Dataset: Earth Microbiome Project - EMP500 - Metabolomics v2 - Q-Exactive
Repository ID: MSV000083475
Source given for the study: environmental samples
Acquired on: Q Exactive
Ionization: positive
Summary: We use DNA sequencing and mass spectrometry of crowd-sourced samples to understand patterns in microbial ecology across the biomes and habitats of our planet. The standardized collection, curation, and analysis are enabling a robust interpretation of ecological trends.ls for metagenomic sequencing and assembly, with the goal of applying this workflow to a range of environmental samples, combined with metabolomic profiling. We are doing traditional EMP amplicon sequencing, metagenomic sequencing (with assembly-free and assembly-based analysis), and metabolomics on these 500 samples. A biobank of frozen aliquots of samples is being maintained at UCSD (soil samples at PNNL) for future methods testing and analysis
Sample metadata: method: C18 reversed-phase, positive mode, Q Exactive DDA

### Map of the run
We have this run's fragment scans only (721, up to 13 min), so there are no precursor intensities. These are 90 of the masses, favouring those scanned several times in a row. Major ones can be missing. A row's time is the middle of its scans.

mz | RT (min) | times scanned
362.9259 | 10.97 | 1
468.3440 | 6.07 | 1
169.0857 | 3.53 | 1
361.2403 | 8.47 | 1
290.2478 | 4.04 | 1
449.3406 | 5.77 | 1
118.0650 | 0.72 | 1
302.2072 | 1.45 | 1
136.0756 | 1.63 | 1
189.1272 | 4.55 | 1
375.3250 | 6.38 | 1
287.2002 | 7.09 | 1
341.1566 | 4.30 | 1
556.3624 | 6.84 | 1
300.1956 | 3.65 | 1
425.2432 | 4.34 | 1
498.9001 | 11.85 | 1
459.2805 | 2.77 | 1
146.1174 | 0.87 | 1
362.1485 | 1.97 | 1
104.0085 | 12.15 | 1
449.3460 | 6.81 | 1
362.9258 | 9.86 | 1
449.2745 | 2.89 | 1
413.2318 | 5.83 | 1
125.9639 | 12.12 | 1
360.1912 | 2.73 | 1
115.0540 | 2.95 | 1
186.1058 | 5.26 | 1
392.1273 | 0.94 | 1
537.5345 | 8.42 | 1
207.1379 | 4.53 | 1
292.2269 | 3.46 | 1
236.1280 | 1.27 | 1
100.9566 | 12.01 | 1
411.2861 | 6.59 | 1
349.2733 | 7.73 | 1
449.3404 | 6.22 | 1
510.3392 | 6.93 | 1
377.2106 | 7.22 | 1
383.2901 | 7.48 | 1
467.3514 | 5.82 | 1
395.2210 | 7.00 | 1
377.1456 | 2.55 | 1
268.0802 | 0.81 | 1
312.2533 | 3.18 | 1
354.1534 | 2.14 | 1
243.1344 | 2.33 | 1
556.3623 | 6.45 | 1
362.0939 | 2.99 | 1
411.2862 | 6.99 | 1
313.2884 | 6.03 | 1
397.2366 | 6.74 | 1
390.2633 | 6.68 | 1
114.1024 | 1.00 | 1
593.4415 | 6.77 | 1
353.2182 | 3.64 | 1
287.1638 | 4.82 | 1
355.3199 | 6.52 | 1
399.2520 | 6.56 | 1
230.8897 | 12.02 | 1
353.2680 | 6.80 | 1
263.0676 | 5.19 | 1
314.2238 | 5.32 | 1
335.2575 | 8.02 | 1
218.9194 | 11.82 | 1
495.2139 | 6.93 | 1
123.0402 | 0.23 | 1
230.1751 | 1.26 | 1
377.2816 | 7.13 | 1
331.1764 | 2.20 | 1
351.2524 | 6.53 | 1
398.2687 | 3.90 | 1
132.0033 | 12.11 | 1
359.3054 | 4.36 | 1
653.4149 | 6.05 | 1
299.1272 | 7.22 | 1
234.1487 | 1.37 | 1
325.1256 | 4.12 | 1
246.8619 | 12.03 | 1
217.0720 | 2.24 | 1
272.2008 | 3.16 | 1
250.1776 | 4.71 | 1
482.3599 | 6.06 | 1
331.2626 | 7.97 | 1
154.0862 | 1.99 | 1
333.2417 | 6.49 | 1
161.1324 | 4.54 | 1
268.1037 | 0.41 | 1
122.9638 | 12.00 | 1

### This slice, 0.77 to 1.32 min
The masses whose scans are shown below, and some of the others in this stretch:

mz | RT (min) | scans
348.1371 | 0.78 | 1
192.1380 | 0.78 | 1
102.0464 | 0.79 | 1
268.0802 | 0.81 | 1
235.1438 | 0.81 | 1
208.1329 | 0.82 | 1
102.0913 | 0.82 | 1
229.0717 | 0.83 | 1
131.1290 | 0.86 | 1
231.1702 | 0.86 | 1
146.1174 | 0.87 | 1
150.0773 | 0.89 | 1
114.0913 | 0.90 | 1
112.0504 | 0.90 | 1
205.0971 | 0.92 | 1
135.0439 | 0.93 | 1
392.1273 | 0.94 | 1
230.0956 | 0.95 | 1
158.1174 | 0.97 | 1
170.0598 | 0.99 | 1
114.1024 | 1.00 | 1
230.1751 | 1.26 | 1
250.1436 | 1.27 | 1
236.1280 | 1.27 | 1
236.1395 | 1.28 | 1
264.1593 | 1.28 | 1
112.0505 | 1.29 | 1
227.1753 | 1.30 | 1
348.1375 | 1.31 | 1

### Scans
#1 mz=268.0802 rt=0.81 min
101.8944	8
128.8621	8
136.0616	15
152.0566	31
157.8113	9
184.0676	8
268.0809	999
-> Likely formula C11H11N5O2 ([M+Na]+, ion C11H11N5NaO2+). This ion alone may not settle the call. Confidence 0.76.
Annotated peaks:
268.0809: C11H11N5NaO2+ (precursor)
152.0566: C5H6N5O+ (C6H5NaO lost)
136.0616: C5H6N5+ (C6H5NaO2 lost)

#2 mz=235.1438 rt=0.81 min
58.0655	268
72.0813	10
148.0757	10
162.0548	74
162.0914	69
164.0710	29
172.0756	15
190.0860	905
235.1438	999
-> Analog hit: Bufotenine | CN(C)CCc1c[nH]c2ccc(O)cc12 | [M+H]+ | delta +30.0106 | +CH2O. Formula C13H18N2O2, [M+H]+.
Annotated peaks:
235.1438: C13H19N2O2+ (precursor)
190.0860: C11H12NO2+ (C2H7N lost)
172.0756: C11H10NO+
164.0710: C9H10NO2+ (C4H9N lost)
162.0914: C10H12NO+ (C3H7NO lost)
162.0548: C9H8NO2+ (C4H11N lost)
148.0757: C9H10NO+ (C4H9NO lost)
72.0813: C4H10N+ (C9H9NO2 lost)
58.0655: C3H8N+ (C10H11NO2 lost)

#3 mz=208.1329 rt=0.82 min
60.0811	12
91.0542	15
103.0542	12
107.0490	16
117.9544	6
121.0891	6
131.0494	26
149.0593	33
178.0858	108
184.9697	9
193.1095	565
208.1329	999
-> Composition C12H18NO2+; not identified further. Confidence 0.97.
Annotated peaks:
208.1329: C12H18NO2+ (precursor)
193.1095: C11H15NO2+•
178.0858: C10H12NO2+ (C2H6 lost)
149.0593: C9H9O2+ (C3H9N lost)
131.0494: C9H7O+

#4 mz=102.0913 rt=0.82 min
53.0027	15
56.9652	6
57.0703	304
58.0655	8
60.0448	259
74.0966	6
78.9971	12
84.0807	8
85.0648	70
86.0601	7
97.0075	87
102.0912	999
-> Composition C5H12NO+; not identified further. Confidence 1.00.
Annotated peaks:
102.0912: C5H12NO+ (precursor)
85.0648: C5H9O+ (NH3 lost)
60.0448: C2H6NO+ (C3H6 lost)
57.0703: C4H9+ (CH3NO lost)

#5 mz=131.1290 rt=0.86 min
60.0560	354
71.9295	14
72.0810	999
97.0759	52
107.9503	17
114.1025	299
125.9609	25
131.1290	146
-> Best structure, with high confidence: Agmatine, N=C(N)NCCCCN (C5H14N4, [M+H]+). Confidence 0.95.
Structure candidates for C5H14N4 [M+H]+, most likely first:
Agmatine, N=C(N)NCCCCN 95%
none of these 5%
Annotated peaks:
131.1290: C5H15N4+ (precursor)
114.1025: C5H12N3+ (NH3 lost)
72.0810: C4H10N+ (*CCCCN)

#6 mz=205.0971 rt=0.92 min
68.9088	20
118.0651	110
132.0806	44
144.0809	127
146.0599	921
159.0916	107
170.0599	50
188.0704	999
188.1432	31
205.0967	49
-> Neutral formula C11H12N2O2 ([M+H]+); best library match Tryptophan, SMILES NC(Cc1c[nH]c2ccccc12)C(=O)O. Could also be O=C(O)CNCc1c[nH]c2ccccc12.
Annotated peaks:
205.0967: C11H13N2O2+ (precursor)
188.0704: C11H10NO2+ (NH3 lost)
170.0599: C11H8NO+ (H2O + NH3 lost)
159.0916: C10H11N2+ (CH2O2 lost)
146.0599: C9H8NO+ (C2H5NO lost)
144.0809: C10H10N+ (CH3NO2 lost)
132.0806: C9H10N+ (C2H3NO2 lost)
118.0651: C8H8N+ (C3H5NO2 lost)

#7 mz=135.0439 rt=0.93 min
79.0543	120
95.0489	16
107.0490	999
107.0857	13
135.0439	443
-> Composition C8H7O2+; not identified further. Confidence 1.00.
Annotated peaks:
135.0439: C8H7O2+ (precursor)
107.0490: C7H7O+ (CO lost)
79.0543: C6H7+ (C2O2 lost)

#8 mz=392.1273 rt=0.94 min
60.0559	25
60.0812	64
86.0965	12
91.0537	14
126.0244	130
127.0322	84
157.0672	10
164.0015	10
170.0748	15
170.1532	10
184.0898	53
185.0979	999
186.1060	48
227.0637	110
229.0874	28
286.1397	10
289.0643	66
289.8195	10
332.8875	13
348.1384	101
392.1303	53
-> Losses from the precursor: CO2 to 348.1384. Formula candidates: C18H22N3O5S+ 0.82. Top candidate: [M+H]+ of C18H21N3O5S. Assuming C18H22N3O5S+: fragment formulas: 348.1384 C17H22N3O3S+, 289.0643 C14H13N2O3S+, 227.0637 C13H11N2S+, 186.1060 C8H16N3S+, 184.0898 C8H14N3S+, 127.0322 C5H7N2S+, 60.0812 C3H10N+.

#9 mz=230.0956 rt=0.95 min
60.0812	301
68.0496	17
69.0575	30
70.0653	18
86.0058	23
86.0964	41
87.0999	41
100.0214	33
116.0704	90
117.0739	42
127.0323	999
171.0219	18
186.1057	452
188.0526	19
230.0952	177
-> Putatively Ergothioneine (C9H15N3O2S, [M+H]+): C[N+](C)(C)C(Cc1c[nH]c(=S)[nH]1)C(=O)[O-]. Belongs to Organic acids and derivatives > Carboxylic acids and derivatives.
Annotated peaks:
230.0952: C9H16N3O2S+ (precursor)
186.1057: C8H16N3S+ (CO2 lost)
171.0219: C6H7N2O2S+ (C3H9N lost)
127.0323: C5H7N2S+ (C4H9NO2 lost)
100.0214: C4H6NS+ (C5H10N2O2 lost)
86.0058: C3H4NS+ (C6H12N2O2 lost)
68.0496: C4H6N+ (C5H10N2O2S lost)
60.0812: C3H10N+ protonated trimethylamine

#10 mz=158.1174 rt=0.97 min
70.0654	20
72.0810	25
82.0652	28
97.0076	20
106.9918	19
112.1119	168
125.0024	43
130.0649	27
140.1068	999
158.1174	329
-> Likely formula C8H15NO2 ([M+H]+, ion C8H16NO2+). Confidence 0.87.
Structure candidates for C8H15NO2 [M+H]+, most likely first:
1-[(2S)-2-hydroxypropyl]piperidin-2-one, CC(O)CN1CCCCC1=O 25%
none of these 75%
Annotated peaks:
158.1174: C8H16NO2+ (precursor)
140.1068: C8H14NO+ (H2O lost)
112.1119: C7H14N+ (CH2O2 lost)

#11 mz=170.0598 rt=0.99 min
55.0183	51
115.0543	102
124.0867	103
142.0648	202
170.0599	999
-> Composition C11H8NO+; not identified further. Confidence 1.00.
Annotated peaks:
170.0599: C11H8NO+ (precursor)
142.0648: C10H8N+ (CO lost)
115.0543: C9H7+ (C2HNO lost)
55.0183: C3H3O+ (C8H5N lost)

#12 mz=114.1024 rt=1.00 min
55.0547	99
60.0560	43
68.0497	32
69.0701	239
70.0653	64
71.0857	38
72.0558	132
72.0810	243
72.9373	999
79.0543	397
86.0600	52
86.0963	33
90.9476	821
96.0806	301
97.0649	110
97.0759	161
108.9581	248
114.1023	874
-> Tentative composition C5H12N3+.

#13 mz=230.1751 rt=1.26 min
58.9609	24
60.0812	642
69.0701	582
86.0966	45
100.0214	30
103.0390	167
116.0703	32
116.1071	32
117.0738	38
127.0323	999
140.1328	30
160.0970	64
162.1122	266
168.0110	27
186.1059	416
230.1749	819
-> Tentative composition C12H24NO3+. Confidence 0.67.
Structure candidates for C12H24NO3 [M]+, most likely first:
CCC=CCOC(=O)CC(O)C[N+](C)(C)C (in silico) 18%
none of these 82%
Annotated peaks:
230.1749: C12H24NO3+ (precursor)
162.1122: C7H16NO3+ (C5H8 lost)
160.0970: C7H14NO3+ (C5H10 lost)
103.0390: C4H7O3+ (C8H17N lost)
86.0966: C5H12N+ (C7H12O3 lost)
69.0701: C5H9+ (C7H15NO3 lost)
60.0812: C3H10N+ (C9H14O3 lost)

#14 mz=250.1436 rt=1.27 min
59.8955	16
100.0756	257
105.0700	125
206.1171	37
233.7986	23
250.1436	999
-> Composition C14H20NO3+; not identified further. Confidence 0.99.
Annotated peaks:
250.1436: C14H20NO3+ (precursor)
206.1171: C12H16NO2+ (C2H4O lost)
105.0700: C8H9+ (C6H11NO3 lost)
100.0756: C5H10NO+ (C9H10O2 lost)

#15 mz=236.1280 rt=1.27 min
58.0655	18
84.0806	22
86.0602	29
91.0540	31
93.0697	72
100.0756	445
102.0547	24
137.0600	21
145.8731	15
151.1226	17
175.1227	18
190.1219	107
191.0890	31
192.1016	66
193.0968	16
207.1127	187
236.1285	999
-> Likely formula C13H17NO3 ([M+H]+, ion C13H18NO3+). Confidence 0.93.
Structure candidates for C13H17NO3 [M+H]+, most likely first:
romifenone, O=C(CCN1CCOCC1)c1ccccc1O 36%
CN1CCOCC1C(C(=O)O)c1ccccc1 (in silico) 3%
none of these 61%
Annotated peaks:
236.1285: C13H18NO3+ (precursor)
192.1016: C11H14NO2+ (C2H4O lost)
190.1219: C12H16NO+ (CH2O2 lost)
137.0600: C8H9O2+ (C5H9NO lost)
102.0547: C4H8NO2+ (C9H10O lost)
100.0756: C5H10NO+ (C8H8O2 lost)
93.0697: C7H9+ (C6H9NO3 lost)
91.0540: C7H7+ (C6H11NO3 lost)
86.0602: C4H8NO+ (C9H10O2 lost)
84.0806: C5H10N+ (C8H8O3 lost)

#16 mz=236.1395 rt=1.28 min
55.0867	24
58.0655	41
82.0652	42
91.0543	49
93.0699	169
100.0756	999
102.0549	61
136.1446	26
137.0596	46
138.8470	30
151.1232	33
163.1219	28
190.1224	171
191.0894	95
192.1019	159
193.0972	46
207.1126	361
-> Tentative composition C12H18N3O2+. Confidence 0.61.
Structure candidates for C12H17N3O2 [M+H]+, most likely first:
N-(4-aminophenyl)-2-morpholin-4-ylacetamide, Nc1ccc(NC(=O)CN2CCOCC2)cc1 34%
none of these 66%
Annotated peaks:
207.1126: C11H15N2O2+ (CH3N lost)
193.0972: C10H13N2O2+ (C2H5N lost)
192.1019: C11H14NO2+ (CH4N2 lost)
137.0596: C8H9O2+ (C4H9N3 lost)
102.0549: C4H8NO2+ (C8H10N2 lost)
100.0756: C5H10NO+ (C7H8N2O lost)
93.0699: C7H9+ (C5H9N3O2 lost)
91.0543: C7H7+ (C5H11N3O2 lost)
82.0652: C5H8N+ (C7H10N2O2 lost)
58.0655: C3H8N+ (C9H10N2O2 lost)

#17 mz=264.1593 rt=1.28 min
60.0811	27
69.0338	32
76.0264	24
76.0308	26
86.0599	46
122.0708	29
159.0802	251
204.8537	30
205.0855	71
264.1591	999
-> Composition C15H22NO3+; not identified further. Confidence 1.00.
Annotated peaks:
264.1591: C15H22NO3+ (precursor)
205.0855: C12H13O3+ (C3H9N lost)
159.0802: C11H11O+ (C4H11NO2 lost)
86.0599: C4H8NO+ (C11H14O2 lost)
76.0308: C6H4+•
69.0338: C4H5O+ (C11H17NO2 lost)
60.0811: C3H10N+

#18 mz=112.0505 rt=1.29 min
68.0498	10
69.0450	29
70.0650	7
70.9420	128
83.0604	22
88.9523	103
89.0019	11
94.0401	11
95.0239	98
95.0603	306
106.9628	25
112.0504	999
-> Likely formula C4H5N3O ([M+H]+, ion C4H6N3O+).

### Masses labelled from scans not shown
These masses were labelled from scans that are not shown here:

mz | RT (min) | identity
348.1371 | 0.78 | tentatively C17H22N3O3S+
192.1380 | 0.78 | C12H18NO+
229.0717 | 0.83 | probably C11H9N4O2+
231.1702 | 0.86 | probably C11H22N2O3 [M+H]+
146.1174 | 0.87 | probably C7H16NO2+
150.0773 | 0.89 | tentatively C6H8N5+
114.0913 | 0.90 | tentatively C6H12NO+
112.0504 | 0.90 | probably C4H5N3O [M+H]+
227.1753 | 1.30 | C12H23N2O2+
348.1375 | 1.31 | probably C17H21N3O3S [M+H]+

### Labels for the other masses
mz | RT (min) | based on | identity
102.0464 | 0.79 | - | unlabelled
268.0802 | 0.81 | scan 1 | probably C11H11N5O2 [M+Na]+
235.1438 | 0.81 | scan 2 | probably C13H18N2O2 [M+H]+
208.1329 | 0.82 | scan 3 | C12H18NO2+
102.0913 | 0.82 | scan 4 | C5H12NO+
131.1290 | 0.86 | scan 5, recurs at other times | Agmatine, C5H14N4 [M+H]+ (perhaps background, or a peak's tail)
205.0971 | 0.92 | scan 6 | putatively Tryptophan or an isomer, C11H12N2O2 [M+H]+
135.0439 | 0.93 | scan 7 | C8H7O2+
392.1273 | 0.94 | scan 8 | unlabelled
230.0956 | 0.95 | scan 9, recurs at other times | putatively Ergothioneine, C9H15N3O2S [M+H]+ (perhaps background, or a peak's tail)
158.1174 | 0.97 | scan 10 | probably C8H15NO2 [M+H]+
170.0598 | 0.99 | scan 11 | C11H8NO+
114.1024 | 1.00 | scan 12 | tentatively C5H12N3+
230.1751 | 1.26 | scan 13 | tentatively C12H24NO3+
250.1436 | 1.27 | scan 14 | C14H20NO3+
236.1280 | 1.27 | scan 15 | probably C13H17NO3 [M+H]+
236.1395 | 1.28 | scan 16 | tentatively C12H18N3O2+
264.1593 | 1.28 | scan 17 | C15H22NO3+
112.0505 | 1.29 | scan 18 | probably C4H5N3O [M+H]+